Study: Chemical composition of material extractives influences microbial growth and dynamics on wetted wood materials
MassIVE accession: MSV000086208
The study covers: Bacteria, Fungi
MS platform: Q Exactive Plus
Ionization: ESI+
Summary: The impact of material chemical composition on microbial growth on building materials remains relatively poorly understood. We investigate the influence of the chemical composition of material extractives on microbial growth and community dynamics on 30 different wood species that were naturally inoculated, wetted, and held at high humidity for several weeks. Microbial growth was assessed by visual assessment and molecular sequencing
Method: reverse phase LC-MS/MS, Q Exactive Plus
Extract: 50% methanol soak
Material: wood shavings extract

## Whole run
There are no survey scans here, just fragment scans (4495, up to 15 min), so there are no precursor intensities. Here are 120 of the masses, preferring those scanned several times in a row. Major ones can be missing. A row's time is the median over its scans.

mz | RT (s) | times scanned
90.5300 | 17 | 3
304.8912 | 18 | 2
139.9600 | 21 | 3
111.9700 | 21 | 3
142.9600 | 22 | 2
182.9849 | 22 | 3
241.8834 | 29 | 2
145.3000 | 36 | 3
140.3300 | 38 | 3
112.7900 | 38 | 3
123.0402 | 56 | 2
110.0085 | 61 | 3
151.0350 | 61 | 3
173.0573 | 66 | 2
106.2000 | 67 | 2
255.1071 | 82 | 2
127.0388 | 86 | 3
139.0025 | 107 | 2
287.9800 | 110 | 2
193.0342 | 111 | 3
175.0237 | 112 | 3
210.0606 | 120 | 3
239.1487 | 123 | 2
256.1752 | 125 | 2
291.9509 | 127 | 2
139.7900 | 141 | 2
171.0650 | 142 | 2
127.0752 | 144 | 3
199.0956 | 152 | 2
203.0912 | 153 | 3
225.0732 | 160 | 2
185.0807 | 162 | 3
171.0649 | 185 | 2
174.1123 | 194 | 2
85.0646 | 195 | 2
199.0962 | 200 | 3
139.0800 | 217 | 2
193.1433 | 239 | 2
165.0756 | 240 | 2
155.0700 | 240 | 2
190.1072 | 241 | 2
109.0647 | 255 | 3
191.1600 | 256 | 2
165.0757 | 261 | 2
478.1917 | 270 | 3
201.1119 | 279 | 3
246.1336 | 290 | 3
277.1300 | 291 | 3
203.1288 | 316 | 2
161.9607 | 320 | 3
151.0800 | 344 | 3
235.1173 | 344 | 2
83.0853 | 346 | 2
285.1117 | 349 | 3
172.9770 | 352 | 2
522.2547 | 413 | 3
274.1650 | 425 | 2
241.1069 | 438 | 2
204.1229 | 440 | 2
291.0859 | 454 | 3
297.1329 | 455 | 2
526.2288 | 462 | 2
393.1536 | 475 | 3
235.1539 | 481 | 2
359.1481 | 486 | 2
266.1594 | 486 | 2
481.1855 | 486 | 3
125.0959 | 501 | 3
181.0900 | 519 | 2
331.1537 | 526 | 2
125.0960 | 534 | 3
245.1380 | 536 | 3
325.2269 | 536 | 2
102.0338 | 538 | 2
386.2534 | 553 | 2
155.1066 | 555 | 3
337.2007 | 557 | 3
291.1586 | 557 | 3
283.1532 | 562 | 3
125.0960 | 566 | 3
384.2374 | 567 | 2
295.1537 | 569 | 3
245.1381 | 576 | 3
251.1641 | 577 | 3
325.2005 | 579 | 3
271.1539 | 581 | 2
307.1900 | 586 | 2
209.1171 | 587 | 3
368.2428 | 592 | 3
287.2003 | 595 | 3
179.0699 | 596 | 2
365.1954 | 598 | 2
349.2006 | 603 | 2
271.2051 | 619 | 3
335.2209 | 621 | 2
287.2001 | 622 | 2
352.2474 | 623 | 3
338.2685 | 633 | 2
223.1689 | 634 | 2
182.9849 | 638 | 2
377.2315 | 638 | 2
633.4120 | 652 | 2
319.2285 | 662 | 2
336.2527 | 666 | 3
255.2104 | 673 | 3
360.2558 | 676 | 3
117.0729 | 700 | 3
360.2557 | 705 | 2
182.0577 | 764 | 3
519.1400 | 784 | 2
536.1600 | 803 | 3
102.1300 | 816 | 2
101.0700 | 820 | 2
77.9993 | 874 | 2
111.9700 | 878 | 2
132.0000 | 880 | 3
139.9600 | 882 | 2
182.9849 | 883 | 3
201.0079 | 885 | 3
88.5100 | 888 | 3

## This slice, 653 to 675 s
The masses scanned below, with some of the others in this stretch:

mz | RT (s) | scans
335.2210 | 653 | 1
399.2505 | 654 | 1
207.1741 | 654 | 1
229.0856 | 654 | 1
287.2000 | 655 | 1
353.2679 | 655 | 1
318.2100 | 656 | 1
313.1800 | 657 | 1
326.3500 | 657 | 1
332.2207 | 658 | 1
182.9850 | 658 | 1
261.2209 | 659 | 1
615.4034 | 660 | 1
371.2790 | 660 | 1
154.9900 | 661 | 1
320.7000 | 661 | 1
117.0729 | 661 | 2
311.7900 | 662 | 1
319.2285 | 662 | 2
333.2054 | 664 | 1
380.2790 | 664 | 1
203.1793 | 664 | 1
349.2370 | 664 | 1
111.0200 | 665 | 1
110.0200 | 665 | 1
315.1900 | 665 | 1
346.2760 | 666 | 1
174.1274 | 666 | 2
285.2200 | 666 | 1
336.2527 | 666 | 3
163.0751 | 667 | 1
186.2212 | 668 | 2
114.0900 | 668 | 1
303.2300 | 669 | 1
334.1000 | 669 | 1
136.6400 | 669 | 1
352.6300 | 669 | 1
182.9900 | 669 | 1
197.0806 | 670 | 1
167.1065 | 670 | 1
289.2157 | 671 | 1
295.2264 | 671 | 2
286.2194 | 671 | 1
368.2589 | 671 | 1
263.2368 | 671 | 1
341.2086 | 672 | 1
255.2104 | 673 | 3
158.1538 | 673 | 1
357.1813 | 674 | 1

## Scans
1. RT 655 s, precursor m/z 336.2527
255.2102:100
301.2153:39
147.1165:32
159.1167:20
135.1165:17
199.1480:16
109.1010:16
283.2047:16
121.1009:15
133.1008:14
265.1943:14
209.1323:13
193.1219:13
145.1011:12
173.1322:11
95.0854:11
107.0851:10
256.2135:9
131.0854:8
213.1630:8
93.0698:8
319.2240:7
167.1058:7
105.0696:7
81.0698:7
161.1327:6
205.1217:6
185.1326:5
Ion formula C20H34NO3+; adduct and structure open. Confidence 1.00.
Peak formulas, by exact mass: 301.2153 C20H29O2+ (loss of H2O + NH3) | 283.2047 C20H27O+ (loss of 2 H2O + NH3) | 265.1943 C20H25+ | 255.2102 C19H27+ | 205.1217 C13H17O2+ | 193.1219 C12H17O2+ | 173.1322 C13H17+ | 167.1058 C10H15O2+ | 161.1327 C12H17+ | 159.1167 C12H15+ | 147.1165 C11H15+ | 145.1011 C11H13+ | 135.1165 C10H15+ | 133.1008 C10H13+ | 131.0854 C10H11+ | 121.1009 C9H13+ | 109.1010 C8H13+ | 107.0851 C8H11+ | 105.0696 C8H9+ | 95.0854 C7H11+ | 93.0698 C7H9+ | 81.0698 C6H9+

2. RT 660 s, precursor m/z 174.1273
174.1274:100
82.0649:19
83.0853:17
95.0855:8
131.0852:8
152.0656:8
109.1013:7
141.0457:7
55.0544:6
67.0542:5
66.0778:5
C12H16N+; most likely C12H15N as [M+H]+. No structure assigned. Confidence 0.81.
Peak formulas, by exact mass: 174.1274 C12H16N+ precursor | 131.0852 C10H11+ (loss of C2H5N) | 109.1013 C8H13+ (loss of C4H3N) | 95.0855 C7H11+ (loss of C5H5N) | 83.0853 C6H11+ (loss of C6H5N) | 82.0649 C5H8N+ (loss of C7H8) | 67.0542 C5H7+ | 55.0544 C4H7+

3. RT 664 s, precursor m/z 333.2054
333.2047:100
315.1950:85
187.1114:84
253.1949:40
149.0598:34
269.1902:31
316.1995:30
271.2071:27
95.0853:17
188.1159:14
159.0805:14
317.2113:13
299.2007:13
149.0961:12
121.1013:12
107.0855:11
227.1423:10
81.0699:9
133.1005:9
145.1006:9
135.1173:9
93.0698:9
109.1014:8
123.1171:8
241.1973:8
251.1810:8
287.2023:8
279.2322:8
Ion formula C20H29O4+; adduct and structure open. Confidence 0.99.
Peak formulas, by exact mass: 333.2047 C20H29O4+ precursor | 315.1950 C20H27O3+ (loss of H2O) | 269.1902 C19H25O+ (loss of CH2O2 + H2O) | 253.1949 C19H25+ (loss of CH4O4) | 227.1423 C16H19O+ | 187.1114 C13H15O+ | 159.0805 C11H11O+ | 149.0961 C10H13O+ | 149.0598 C9H9O2+ | 145.1006 C11H13+ | 135.1173 C10H15+ | 133.1005 C10H13+ | 123.1171 C9H15+ | 121.1013 C9H13+ | 109.1014 C8H13+ | 107.0855 C8H11+ | 95.0853 C7H11+ | 93.0698 C7H9+ | 81.0699 C6H9+

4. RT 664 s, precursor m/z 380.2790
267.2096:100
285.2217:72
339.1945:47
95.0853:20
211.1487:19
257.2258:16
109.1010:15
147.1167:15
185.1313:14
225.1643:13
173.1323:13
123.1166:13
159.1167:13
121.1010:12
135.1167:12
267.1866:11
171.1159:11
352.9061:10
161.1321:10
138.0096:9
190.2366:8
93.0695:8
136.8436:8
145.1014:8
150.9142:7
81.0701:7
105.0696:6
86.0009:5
C22H38NO4+; most likely C22H34O4 as [M+NH4]+. No structure assigned. Confidence 0.97. Likely class: Prenol lipids.
Peak formulas, by exact mass: 285.2217 C20H29O+ | 267.2096 C20H27+ | 257.2258 C19H29+ | 185.1313 C14H17+ | 173.1323 C13H17+ | 171.1159 C13H15+ | 161.1321 C12H17+ | 159.1167 C12H15+ | 147.1167 C11H15+ | 145.1014 C11H13+ | 135.1167 C10H15+ | 123.1166 C9H15+ | 121.1010 C9H13+ | 109.1010 C8H13+ | 105.0696 C8H9+ | 95.0853 C7H11+ | 93.0695 C7H9+ | 81.0701 C6H9+

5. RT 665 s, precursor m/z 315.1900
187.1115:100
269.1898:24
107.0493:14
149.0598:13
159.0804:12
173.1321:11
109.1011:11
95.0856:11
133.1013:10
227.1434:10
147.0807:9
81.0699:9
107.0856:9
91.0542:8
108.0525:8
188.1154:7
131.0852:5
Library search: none. Formula candidates: C15H27N2O5+ 0.09. Small ions: 173.1321 C13H17+, 133.1013 C10H13+, 131.0852 C10H11+, 109.1011 C8H13+, 107.0856 C8H11+, 107.0493 C7H7O+, 95.0856 C7H11+, 91.0542 C7H7+, 81.0699 C6H9+.

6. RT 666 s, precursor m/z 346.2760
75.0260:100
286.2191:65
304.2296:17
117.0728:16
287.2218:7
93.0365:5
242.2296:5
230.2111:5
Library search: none. Formula candidates: C19H40NO2S+ 0.45. Mass differences fit C3H6 to 304.2296.

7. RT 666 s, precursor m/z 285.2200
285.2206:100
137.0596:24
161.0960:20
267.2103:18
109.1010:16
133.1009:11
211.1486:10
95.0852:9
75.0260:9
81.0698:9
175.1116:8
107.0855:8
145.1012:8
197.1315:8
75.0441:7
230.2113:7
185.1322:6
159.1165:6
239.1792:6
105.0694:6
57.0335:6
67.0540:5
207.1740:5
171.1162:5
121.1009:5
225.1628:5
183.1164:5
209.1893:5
Ion formula probably C20H29O+. Confidence 0.80.
Peak formulas, by exact mass: 285.2206 C20H29O+ precursor | 267.2103 C20H27+ (loss of H2O) | 239.1792 C18H23+ (loss of C2H6O) | 225.1628 C17H21+ (loss of C3H8O) | 211.1486 C16H19+ (loss of C4H10O) | 209.1893 C14H25O+ (loss of C6H4) | 207.1740 C14H23O+ (loss of C6H6) | 197.1315 C15H17+ (loss of C5H12O) | 185.1322 C14H17+ | 183.1164 C14H15+ | 175.1116 C12H15O+ | 171.1162 C13H15+ | 161.0960 C11H13O+ | 159.1165 C12H15+ | 145.1012 C11H13+ | 133.1009 C10H13+ | 121.1009 C9H13+ | 109.1010 C8H13+ | 107.0855 C8H11+ | 105.0694 C8H9+ | 95.0852 C7H11+ | 81.0698 C6H9+ | 67.0540 C5H7+ | 57.0335 C3H5O+

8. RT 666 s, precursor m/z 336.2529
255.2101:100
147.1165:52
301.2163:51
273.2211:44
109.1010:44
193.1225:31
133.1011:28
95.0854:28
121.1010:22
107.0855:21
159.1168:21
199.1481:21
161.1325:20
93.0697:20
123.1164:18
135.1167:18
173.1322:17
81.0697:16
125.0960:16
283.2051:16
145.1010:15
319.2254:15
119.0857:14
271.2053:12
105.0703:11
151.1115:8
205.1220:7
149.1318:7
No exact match. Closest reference: 6-acetyloxy-7-ethenyl-1,4a,7-trimethyl-3,4,4b,5,6,8,10,10a-octahydro-2H-phenanthrene-1-carboxylic acid, C=CC1(C)CC2=CCC3C(C)(C(=O)O)CCCC3(C)C2CC1OC(C)=O ([M+NH4]+ 378.2639), shifted by -42.0106 (-C2H2O). Formula C20H30O3, [M+NH4]+. Treat the relationship as a lead only.
Peak formulas, by exact mass: 301.2163 C20H29O2+ (loss of H2O + NH3) | 283.2051 C20H27O+ (loss of 2 H2O + NH3) | 255.2101 C19H27+ | 205.1220 C13H17O2+ | 193.1225 C12H17O2+ | 173.1322 C13H17+ | 161.1325 C12H17+ | 159.1168 C12H15+ | 151.1115 C10H15O+ | 149.1318 C11H17+ | 147.1165 C11H15+ | 145.1010 C11H13+ | 135.1167 C10H15+ | 133.1011 C10H13+ | 125.0960 C8H13O+ | 123.1164 C9H15+ | 121.1010 C9H13+ | 119.0857 C9H11+ | 109.1010 C8H13+ | 107.0855 C8H11+ | 105.0703 C8H9+ | 95.0854 C7H11+ | 93.0697 C7H9+ | 81.0697 C6H9+

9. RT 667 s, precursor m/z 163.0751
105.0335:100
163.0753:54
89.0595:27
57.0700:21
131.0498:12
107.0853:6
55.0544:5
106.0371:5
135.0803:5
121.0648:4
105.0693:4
Ion formula C10H11O2+; adduct and structure open. Confidence 1.00.
Peak formulas, by exact mass: 163.0753 C10H11O2+ precursor | 135.0803 C9H11O+ (loss of CO) | 131.0498 C9H7O+ (loss of CH4O) | 121.0648 C8H9O+ (loss of C2H2O) | 107.0853 C8H11+ (loss of C2O2) | 105.0693 C8H9+ (loss of C2H2O2) | 105.0335 C7H5O+ (loss of C3H6O) | 55.0544 C4H7+

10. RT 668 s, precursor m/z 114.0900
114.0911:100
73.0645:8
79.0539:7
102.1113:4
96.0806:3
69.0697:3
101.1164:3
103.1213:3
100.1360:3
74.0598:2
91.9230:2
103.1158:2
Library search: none. Formula: undetermined. Mass differences fit H2O to 96.0806, H2O + NH3 to 79.0539, CH3NO to 69.0697. Small ions: 96.0806 C6H10N+, 74.0598 C3H8NO+, 73.0645 C4H9O+, 69.0697 C5H9+.

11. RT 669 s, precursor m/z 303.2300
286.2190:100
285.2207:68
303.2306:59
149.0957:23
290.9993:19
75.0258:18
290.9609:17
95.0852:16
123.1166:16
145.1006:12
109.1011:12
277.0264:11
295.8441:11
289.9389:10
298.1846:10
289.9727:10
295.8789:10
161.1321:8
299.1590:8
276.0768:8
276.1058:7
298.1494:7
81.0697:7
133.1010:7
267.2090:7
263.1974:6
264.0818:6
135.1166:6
Ion formula probably C20H31O2+. Another ion of the same compound would help confirm this.

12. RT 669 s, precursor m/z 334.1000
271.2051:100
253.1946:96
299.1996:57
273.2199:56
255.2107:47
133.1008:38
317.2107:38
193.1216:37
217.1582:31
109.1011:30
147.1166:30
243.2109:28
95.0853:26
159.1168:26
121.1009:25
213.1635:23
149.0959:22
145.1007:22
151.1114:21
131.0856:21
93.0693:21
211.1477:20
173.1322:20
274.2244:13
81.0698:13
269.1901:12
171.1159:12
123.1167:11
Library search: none. Formula: undetermined. Small ions: 133.1008 C10H13+, 131.0856 C10H11+, 123.1167 C9H15+, 121.1009 C9H13+, 109.1011 C8H13+, 95.0853 C7H11+, 93.0693 C7H9+, 81.0698 C6H9+.

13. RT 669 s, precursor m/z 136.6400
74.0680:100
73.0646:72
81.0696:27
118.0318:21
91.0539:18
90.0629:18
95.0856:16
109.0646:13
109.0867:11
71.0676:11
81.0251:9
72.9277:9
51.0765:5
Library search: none. Formula: undetermined.

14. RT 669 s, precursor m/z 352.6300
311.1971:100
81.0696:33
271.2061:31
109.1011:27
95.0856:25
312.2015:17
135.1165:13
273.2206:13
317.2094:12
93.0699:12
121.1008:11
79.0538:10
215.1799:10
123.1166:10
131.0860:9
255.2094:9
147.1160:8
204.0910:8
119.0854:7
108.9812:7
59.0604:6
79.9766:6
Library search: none. Formula: undetermined. Small ions: 147.1160 C11H15+, 135.1165 C10H15+, 131.0860 C10H11+, 123.1166 C9H15+, 121.1008 C9H13+, 119.0854 C9H11+, 109.1011 C8H13+, 95.0856 C7H11+, 93.0699 C7H9+, 81.0696 C6H9+, 79.0538 C6H7+, 59.0604 C2H7N2+.

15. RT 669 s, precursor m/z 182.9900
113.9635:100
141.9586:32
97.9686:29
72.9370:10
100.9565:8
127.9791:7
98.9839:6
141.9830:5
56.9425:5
Reads as inorganic or metal-containing ion. Confidence 0.80.

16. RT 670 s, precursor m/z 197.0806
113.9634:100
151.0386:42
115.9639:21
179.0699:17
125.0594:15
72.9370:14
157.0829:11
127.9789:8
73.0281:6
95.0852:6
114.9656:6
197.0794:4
C10H13O4+; most likely C10H12O4 as [M+H]+. No structure assigned. Some main peaks are unassigned, so the spectrum may be mixed.

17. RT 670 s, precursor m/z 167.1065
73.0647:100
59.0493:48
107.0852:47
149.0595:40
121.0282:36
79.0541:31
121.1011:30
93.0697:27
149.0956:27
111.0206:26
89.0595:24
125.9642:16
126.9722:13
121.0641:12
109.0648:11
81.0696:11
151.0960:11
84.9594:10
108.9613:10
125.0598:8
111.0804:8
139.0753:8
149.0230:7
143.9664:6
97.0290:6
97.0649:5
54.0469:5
Ion formula C10H15O2+; adduct and structure open. Confidence 1.00.
Peak formulas, by exact mass: 149.0956 C10H13O+ (loss of H2O) | 139.0753 C8H11O2+ (loss of C2H4) | 125.0598 C7H9O2+ (loss of C3H6) | 121.1011 C9H13+ (loss of CH2O2) | 121.0641 C8H9O+ (loss of C2H6O) | 111.0804 C7H11O+ (loss of C3H4O) | 109.0648 C7H9O+ (loss of C3H6O) | 107.0852 C8H11+ (loss of C2H4O2) | 97.0649 C6H9O+ (loss of C4H6O) | 97.0290 C5H5O2+ (loss of C5H10) | 93.0697 C7H9+ (loss of C3H6O2) | 81.0696 C6H9+ (loss of C4H6O2) | 79.0541 C6H7+ (loss of C4H8O2) | 73.0647 C4H9O+ (loss of C6H6O) | 59.0493 C3H7O+

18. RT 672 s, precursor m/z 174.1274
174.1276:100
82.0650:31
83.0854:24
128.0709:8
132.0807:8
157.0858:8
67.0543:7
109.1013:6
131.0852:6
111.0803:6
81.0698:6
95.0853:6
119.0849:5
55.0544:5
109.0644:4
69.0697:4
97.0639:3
Ion formula C12H16N+; adduct and structure open. Confidence 0.94.
Peak formulas, by exact mass: 174.1276 C12H16N+ precursor | 132.0807 C9H10N+ (loss of C3H6) | 131.0852 C10H11+ (loss of C2H5N) | 119.0849 C9H11+ (loss of C3H5N) | 109.1013 C8H13+ (loss of C4H3N) | 95.0853 C7H11+ (loss of C5H5N) | 83.0854 C6H11+ (loss of C6H5N) | 82.0650 C5H8N+ (loss of C7H8) | 81.0698 C6H9+ (loss of C6H7N) | 69.0697 C5H9+ | 67.0543 C5H7+ | 55.0544 C4H7+

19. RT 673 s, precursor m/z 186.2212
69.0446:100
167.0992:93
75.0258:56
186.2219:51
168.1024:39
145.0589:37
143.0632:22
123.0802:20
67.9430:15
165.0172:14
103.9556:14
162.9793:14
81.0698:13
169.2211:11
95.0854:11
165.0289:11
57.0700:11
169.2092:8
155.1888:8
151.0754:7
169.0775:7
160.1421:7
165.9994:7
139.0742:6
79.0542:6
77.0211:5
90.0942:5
Ion formula probably C12H28N+. This spectrum alone may not be enough to confirm it. Some main peaks are unassigned, so the spectrum may be mixed.

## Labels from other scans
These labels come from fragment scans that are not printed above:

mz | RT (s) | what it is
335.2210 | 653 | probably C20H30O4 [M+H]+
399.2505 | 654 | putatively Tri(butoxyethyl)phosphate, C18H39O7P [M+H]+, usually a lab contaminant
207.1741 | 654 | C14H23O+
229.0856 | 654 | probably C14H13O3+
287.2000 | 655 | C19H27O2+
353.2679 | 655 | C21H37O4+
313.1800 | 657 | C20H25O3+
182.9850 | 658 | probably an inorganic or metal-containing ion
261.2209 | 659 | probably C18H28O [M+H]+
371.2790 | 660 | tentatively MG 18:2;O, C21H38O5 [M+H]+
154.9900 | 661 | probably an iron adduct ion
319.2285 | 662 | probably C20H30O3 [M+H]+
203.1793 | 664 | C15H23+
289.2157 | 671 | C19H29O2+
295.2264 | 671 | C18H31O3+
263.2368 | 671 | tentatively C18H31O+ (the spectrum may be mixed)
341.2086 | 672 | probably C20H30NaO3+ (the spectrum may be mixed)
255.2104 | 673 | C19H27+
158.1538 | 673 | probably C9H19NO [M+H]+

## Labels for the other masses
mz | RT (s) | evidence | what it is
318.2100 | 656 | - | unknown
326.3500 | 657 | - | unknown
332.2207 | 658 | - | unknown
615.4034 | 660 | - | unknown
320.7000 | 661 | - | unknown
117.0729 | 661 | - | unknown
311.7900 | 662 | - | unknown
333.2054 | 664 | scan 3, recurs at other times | C20H29O4+ (perhaps background, or a peak's tail)
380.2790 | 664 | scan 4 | probably C22H34O4 [M+NH4]+
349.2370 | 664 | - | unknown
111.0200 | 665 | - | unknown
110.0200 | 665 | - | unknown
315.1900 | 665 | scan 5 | unknown
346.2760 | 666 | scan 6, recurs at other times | unknown (perhaps background, or a peak's tail)
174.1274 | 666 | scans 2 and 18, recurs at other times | probably C12H15N [M+H]+ (perhaps background, or a peak's tail)
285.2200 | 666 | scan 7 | tentatively C20H29O+
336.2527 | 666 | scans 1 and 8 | probably C20H30O3 [M+NH4]+
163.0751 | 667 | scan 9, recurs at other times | C10H11O2+ (perhaps background, or a peak's tail)
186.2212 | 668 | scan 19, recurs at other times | tentatively C12H28N+ (the spectrum may be mixed) (perhaps background, or a peak's tail)
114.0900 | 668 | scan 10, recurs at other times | unknown (perhaps background, or a peak's tail)
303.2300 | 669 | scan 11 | tentatively C20H31O2+
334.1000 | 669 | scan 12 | unknown
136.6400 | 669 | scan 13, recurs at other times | unknown (perhaps background, or a peak's tail)
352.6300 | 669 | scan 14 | unknown
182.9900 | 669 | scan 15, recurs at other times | probably an inorganic or metal-containing ion (perhaps background, or a peak's tail)
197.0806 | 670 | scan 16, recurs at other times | probably C10H12O4 [M+H]+ (the spectrum may be mixed) (perhaps background, or a peak's tail)
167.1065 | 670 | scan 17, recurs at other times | C10H15O2+ (perhaps background, or a peak's tail)
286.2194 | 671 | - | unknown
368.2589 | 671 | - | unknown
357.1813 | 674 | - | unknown